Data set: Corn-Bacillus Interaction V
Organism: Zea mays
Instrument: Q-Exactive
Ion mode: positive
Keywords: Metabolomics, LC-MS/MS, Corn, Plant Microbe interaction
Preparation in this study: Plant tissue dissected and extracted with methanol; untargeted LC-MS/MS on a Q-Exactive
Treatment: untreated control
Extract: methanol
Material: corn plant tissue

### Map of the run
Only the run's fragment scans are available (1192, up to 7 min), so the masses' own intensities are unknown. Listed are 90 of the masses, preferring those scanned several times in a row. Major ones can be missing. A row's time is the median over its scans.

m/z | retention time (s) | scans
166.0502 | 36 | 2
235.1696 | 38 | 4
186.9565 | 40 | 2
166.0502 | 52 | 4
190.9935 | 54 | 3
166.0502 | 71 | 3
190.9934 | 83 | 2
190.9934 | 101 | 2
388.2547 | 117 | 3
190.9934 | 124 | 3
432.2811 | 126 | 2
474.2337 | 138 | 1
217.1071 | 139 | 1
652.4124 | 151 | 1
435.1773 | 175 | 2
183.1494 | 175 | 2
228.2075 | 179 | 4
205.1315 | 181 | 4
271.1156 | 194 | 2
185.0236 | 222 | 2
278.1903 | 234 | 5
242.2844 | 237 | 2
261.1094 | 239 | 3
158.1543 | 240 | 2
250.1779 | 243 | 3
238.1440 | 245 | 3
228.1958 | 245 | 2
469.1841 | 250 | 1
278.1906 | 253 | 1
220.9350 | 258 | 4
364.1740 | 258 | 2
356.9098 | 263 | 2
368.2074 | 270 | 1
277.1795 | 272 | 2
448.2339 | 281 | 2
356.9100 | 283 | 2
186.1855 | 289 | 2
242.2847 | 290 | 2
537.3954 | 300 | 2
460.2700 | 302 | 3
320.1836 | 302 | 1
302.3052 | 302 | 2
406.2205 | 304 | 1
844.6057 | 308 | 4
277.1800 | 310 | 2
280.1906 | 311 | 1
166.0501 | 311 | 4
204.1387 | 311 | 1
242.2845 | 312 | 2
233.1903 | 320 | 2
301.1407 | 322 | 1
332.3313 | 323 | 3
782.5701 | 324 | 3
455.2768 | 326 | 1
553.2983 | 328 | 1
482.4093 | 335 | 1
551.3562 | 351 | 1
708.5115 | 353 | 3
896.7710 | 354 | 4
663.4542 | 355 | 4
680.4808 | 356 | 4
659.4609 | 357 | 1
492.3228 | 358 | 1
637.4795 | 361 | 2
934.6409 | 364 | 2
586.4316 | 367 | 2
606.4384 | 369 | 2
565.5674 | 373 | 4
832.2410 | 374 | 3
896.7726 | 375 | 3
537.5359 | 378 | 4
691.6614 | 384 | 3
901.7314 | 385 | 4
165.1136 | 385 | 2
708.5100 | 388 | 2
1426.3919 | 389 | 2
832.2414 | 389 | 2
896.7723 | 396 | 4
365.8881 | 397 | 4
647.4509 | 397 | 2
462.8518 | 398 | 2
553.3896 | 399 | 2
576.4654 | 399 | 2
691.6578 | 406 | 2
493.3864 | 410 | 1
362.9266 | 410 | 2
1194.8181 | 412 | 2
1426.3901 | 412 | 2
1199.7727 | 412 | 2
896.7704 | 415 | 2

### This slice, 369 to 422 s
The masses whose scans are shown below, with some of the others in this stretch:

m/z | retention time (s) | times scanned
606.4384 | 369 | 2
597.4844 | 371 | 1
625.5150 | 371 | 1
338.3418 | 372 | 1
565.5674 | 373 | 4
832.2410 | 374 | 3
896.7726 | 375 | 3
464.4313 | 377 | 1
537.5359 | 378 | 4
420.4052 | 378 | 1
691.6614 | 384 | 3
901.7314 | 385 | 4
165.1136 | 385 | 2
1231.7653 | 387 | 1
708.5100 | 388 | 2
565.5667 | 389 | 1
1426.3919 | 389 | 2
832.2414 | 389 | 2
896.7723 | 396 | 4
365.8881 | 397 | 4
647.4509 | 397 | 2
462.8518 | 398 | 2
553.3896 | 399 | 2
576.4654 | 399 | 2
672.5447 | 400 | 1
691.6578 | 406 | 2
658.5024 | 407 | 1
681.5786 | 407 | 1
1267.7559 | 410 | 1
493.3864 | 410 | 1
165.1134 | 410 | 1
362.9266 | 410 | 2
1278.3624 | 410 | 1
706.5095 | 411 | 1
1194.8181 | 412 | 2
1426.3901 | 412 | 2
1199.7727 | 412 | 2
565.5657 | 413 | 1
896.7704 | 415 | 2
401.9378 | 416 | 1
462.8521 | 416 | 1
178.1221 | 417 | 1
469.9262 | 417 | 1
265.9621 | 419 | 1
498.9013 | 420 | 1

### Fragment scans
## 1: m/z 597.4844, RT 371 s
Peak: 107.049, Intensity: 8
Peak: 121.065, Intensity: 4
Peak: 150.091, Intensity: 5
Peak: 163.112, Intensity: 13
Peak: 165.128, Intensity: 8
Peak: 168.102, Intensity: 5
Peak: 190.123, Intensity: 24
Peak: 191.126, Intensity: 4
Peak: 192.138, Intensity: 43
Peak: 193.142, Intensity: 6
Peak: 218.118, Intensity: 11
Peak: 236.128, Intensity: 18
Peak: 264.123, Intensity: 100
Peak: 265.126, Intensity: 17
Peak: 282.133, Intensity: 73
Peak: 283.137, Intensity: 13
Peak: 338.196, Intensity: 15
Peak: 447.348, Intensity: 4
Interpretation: Ion formula probably C39H65O4+. This scan alone may not settle the call. Some main peaks are unassigned, so the spectrum may be mixed.

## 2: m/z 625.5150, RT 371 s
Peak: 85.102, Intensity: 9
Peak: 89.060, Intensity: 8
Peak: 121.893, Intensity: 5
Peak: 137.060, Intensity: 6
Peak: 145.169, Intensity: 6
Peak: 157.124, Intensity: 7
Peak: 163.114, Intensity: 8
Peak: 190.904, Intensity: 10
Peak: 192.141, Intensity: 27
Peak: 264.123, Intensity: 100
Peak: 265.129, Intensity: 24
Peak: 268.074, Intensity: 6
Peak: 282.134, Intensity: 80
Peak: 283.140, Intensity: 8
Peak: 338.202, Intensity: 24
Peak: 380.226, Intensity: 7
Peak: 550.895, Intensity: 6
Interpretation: Not annotated.

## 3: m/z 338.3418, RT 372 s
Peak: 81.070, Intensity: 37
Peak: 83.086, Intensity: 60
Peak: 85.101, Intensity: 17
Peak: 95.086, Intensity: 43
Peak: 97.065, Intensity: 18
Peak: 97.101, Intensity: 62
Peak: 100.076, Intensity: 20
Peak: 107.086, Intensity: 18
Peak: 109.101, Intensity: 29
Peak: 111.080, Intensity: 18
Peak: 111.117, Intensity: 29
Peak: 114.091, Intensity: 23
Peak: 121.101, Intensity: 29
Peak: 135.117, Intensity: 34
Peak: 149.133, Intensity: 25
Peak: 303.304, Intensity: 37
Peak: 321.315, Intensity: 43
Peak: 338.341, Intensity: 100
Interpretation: Likely formula C22H43NO ([M+H]+, ion C22H44NO+).
Peak assignments:
- 81.070 = C6H9+
- 83.086 = C6H11+
- 85.101 = C6H13+
- 95.086 = C7H11+
- 97.065 = C6H9O+
- 97.101 = C7H13+
- 100.076 = C5H10NO+
- 107.086 = C8H11+
- 109.101 = C8H13+
- 111.080 = C7H11O+
- 111.117 = C8H15+
- 114.091 = C6H12NO+
- 121.101 = C9H13+
- 135.117 = C10H15+
- 149.133 = C11H17+
- 303.304 = C22H39+
- 321.315 = C22H41O+
- 338.341 = C22H44NO+ precursor

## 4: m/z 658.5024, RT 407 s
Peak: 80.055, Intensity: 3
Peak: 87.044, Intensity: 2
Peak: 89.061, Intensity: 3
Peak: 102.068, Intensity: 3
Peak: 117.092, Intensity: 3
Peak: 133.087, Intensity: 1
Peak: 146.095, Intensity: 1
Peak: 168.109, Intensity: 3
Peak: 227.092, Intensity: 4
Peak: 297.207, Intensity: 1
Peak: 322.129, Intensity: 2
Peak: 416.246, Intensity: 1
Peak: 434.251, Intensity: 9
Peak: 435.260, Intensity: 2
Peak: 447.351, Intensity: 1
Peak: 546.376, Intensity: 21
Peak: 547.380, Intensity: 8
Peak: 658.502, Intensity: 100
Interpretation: Unassigned.

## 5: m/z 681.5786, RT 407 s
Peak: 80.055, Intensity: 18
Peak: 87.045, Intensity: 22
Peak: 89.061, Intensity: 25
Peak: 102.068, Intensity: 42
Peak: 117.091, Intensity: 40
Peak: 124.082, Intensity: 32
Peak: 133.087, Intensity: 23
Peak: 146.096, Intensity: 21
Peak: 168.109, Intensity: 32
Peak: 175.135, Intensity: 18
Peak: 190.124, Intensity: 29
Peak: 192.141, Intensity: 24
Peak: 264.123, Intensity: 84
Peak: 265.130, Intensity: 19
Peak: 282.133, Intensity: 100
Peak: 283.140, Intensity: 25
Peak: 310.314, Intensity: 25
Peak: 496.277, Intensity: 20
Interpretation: Unknown.

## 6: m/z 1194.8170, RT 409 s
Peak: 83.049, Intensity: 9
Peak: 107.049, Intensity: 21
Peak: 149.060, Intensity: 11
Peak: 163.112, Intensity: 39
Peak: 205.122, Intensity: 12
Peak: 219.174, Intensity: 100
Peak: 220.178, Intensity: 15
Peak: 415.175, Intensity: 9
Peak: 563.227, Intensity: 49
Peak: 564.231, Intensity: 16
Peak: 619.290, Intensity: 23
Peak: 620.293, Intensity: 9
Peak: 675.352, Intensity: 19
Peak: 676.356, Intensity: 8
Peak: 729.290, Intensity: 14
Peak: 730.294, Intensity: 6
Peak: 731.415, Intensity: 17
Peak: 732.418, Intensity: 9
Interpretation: [M+NH4]+ of C73H108O12, probably Antioxidant 1010, CC(C)(C)c1cc(CCC(=O)OCC(COC(=O)CCc2cc(C(C)(C)C)c(O)c(C(C)(C)C)c2)(COC(=O)CCc2cc(C(C)(C)C)c(O)c(C(C)(C)C)c2)COC(=O)CCc2cc(C(C)(C)C)c(O)c(C(C)(C)C)c2)cc(C(C)(C)C)c1O.
Candidates for C73H108O12 [M+NH4]+, with the chance of each:
- Antioxidant 1010, CC(C)(C)c1cc(CCC(=O)OCC(COC(=O)CCc2cc(C(C)(C)C)c(O)c(C(C)(C)C)c2)(COC(=O)CCc2cc(C(C)(C)C)c(O)c(C(C)(C)C)c2)COC(=O)CCc2cc(C(C)(C)C)c(O)c(C(C)(C)C)c2)cc(C(C)(C)C)c1O (0.84)
- none of these (0.16)
Peak assignments:
- 83.049 = C5H7O+
- 107.049 = C7H7O+ hydroxybenzyl
- 149.060 = C9H9O2+
- 163.112 = C11H15O+
- 205.122 = C13H17O2+
- 219.174 = C15H23O+ (*Cc1cc(C(C)(C)C)c(O)c(C(C)(C)C)c1)
- 415.175 = C23H27O7+
- 675.352 = C40H51O9+
- 729.290 = C41H45O12+
- 731.415 = C44H59O9+

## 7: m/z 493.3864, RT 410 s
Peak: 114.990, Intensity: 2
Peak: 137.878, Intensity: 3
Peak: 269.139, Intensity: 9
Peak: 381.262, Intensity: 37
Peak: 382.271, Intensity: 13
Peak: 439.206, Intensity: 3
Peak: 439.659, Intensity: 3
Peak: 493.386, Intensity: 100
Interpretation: Likely formula C28H54O5 ([M+Na]+, ion C28H54NaO5+).
Candidates for C28H54O5 [M+Na]+, with the chance of each:
- 2-ethylhexyl 6-[6-(2-ethylhexoxy)-6-oxohexoxy]hexanoate, CCCCC(CC)COC(=O)CCCCCOCCCCCC(=O)OCC(CC)CCCC (0.21)
- CCCCC(CC)COC(=O)CC(OCC(CC)CCCC)C(=O)OCC(CC)CCCC (in silico) (0.03)
- none of these (0.76)
Peak assignments:
- 381.262 = C20H38NaO5+
- 493.386 = C28H54NaO5+ precursor

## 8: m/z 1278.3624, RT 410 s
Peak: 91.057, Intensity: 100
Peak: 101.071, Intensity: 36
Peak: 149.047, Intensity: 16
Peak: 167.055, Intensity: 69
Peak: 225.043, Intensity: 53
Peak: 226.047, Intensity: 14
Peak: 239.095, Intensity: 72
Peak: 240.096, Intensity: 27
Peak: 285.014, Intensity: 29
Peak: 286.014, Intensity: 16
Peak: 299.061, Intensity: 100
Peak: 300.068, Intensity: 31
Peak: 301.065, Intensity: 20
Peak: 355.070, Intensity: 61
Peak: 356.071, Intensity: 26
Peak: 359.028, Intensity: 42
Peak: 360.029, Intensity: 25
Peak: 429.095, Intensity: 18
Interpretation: Reads as siloxane background ion.

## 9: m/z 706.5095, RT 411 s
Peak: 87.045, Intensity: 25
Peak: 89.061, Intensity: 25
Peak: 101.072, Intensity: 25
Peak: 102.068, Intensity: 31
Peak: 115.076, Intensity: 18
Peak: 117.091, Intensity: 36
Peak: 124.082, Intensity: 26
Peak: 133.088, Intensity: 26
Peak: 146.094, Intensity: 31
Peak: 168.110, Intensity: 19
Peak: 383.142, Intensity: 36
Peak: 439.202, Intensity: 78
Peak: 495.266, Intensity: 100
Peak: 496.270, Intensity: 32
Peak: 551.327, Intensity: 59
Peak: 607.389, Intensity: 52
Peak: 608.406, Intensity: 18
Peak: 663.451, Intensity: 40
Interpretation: Unassigned.

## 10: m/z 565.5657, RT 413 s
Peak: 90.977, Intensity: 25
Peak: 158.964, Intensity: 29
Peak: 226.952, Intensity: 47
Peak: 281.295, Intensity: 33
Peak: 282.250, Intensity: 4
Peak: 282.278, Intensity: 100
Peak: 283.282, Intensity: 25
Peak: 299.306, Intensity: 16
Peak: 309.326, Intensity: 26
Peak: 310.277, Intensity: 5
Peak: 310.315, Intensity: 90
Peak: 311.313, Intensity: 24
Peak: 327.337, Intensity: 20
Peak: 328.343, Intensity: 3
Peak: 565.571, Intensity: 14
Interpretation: [M+H]+ of C36H72N2O2; probably N-[2-(hexadecanoylamino)ethyl]octadecanamide, CCCCCCCCCCCCCCCCCC(=O)NCCNC(=O)CCCCCCCCCCCCCCC or a near isomer. Some main peaks are unassigned, so the spectrum may be mixed.

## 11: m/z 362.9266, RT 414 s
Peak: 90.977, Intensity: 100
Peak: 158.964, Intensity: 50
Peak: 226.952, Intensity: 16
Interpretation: Reads as salt cluster ion.

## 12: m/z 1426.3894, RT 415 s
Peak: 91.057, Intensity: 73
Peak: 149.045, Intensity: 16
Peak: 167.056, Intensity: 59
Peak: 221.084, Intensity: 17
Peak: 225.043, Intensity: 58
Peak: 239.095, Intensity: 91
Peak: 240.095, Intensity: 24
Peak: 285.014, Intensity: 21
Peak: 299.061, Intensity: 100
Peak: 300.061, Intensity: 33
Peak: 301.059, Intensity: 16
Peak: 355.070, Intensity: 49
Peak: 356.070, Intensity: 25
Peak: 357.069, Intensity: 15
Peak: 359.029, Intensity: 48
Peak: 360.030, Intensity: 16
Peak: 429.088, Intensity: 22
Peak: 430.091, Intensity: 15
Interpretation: Reads as siloxane background ion.

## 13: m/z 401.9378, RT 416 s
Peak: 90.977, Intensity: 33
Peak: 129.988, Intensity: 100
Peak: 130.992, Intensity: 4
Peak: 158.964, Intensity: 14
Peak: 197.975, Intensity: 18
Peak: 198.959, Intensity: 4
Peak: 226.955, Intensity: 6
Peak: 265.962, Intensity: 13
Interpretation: Reads as inorganic or metal-containing ion.

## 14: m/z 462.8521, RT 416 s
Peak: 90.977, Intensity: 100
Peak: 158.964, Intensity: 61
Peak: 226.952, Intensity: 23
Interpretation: Probably not a sample metabolite as such: salt cluster ion, C4H8O10Cl2Na6K+.

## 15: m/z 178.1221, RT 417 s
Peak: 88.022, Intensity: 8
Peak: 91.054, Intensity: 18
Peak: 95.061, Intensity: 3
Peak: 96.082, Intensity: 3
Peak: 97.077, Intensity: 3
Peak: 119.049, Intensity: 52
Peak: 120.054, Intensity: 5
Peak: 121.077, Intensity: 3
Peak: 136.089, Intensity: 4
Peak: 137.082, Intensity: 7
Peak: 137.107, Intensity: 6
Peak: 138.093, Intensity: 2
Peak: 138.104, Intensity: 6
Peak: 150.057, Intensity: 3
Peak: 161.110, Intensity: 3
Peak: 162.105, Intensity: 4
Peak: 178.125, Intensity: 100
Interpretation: Ranked ion formulas (unconfirmed): C11H16NO+, score 0.42. Mass differences fit C3H9N to 119.049.

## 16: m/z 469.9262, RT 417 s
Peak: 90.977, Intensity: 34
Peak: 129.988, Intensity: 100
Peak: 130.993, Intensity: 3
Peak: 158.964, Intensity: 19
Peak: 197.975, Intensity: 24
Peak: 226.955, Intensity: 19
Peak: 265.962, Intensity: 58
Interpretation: Reads as inorganic or metal-containing ion.

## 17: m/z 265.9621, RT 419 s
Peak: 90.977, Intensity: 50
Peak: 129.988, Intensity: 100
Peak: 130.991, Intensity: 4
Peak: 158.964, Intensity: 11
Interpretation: Reads as inorganic or metal-containing ion.

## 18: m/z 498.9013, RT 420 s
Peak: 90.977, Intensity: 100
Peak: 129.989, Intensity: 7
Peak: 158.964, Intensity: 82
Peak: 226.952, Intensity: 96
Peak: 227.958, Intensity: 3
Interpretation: Reads as salt cluster ion.

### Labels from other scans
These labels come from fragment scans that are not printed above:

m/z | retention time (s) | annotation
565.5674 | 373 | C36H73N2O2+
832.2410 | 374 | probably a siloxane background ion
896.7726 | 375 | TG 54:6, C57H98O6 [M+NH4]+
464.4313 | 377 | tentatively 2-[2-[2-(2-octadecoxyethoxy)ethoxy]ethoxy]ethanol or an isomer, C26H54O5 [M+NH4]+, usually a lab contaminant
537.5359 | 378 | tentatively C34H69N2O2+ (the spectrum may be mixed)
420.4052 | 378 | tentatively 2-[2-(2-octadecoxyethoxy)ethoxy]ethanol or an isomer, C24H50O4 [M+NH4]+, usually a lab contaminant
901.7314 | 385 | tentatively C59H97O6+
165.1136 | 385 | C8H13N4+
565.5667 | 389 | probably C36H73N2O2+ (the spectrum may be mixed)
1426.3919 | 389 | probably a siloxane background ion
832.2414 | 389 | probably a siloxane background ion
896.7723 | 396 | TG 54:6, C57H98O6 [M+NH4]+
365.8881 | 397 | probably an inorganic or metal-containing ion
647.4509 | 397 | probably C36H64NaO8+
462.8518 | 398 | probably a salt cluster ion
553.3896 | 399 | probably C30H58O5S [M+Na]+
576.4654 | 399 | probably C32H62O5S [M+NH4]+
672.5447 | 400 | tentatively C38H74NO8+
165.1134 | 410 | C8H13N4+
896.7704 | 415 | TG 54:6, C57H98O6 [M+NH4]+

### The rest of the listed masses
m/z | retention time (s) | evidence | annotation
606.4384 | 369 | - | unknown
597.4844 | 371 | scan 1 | tentatively C39H65O4+ (the spectrum may be mixed)
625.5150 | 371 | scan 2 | unknown
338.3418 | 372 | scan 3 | probably C22H43NO [M+H]+
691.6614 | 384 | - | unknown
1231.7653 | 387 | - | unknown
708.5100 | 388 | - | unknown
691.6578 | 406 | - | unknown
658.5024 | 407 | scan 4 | unknown
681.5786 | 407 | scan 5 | unknown
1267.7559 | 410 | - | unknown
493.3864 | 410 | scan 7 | probably C28H54O5 [M+Na]+
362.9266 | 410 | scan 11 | probably a salt cluster ion
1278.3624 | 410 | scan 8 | probably a siloxane background ion
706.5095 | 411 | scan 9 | unknown
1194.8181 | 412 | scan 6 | likely Antioxidant 1010, C73H108O12 [M+NH4]+, usually a lab contaminant
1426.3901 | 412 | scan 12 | probably a siloxane background ion
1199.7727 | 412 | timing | probably [M+Na]+ of the molecule that gives 1194.8181 (likely Antioxidant 1010), usually a lab contaminant
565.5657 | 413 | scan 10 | likely N-[2-(hexadecanoylamino)ethyl]octadecanamide or an isomer, C36H72N2O2 [M+H]+ (the spectrum may be mixed), usually a lab contaminant
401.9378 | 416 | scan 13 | probably an inorganic or metal-containing ion
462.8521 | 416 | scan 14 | probably a salt cluster ion
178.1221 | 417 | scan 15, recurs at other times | unknown (perhaps background, or a peak's tail)
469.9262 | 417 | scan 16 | probably an inorganic or metal-containing ion
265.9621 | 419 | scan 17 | probably an inorganic or metal-containing ion
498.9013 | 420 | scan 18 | probably a salt cluster ion

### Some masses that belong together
- At 412 s, 2 masses probably come from one molecule, likely Antioxidant 1010 (C73H108O12), usually a lab contaminant: 1194.8181 [M+NH4]+ and 1199.7727 [M+Na]+.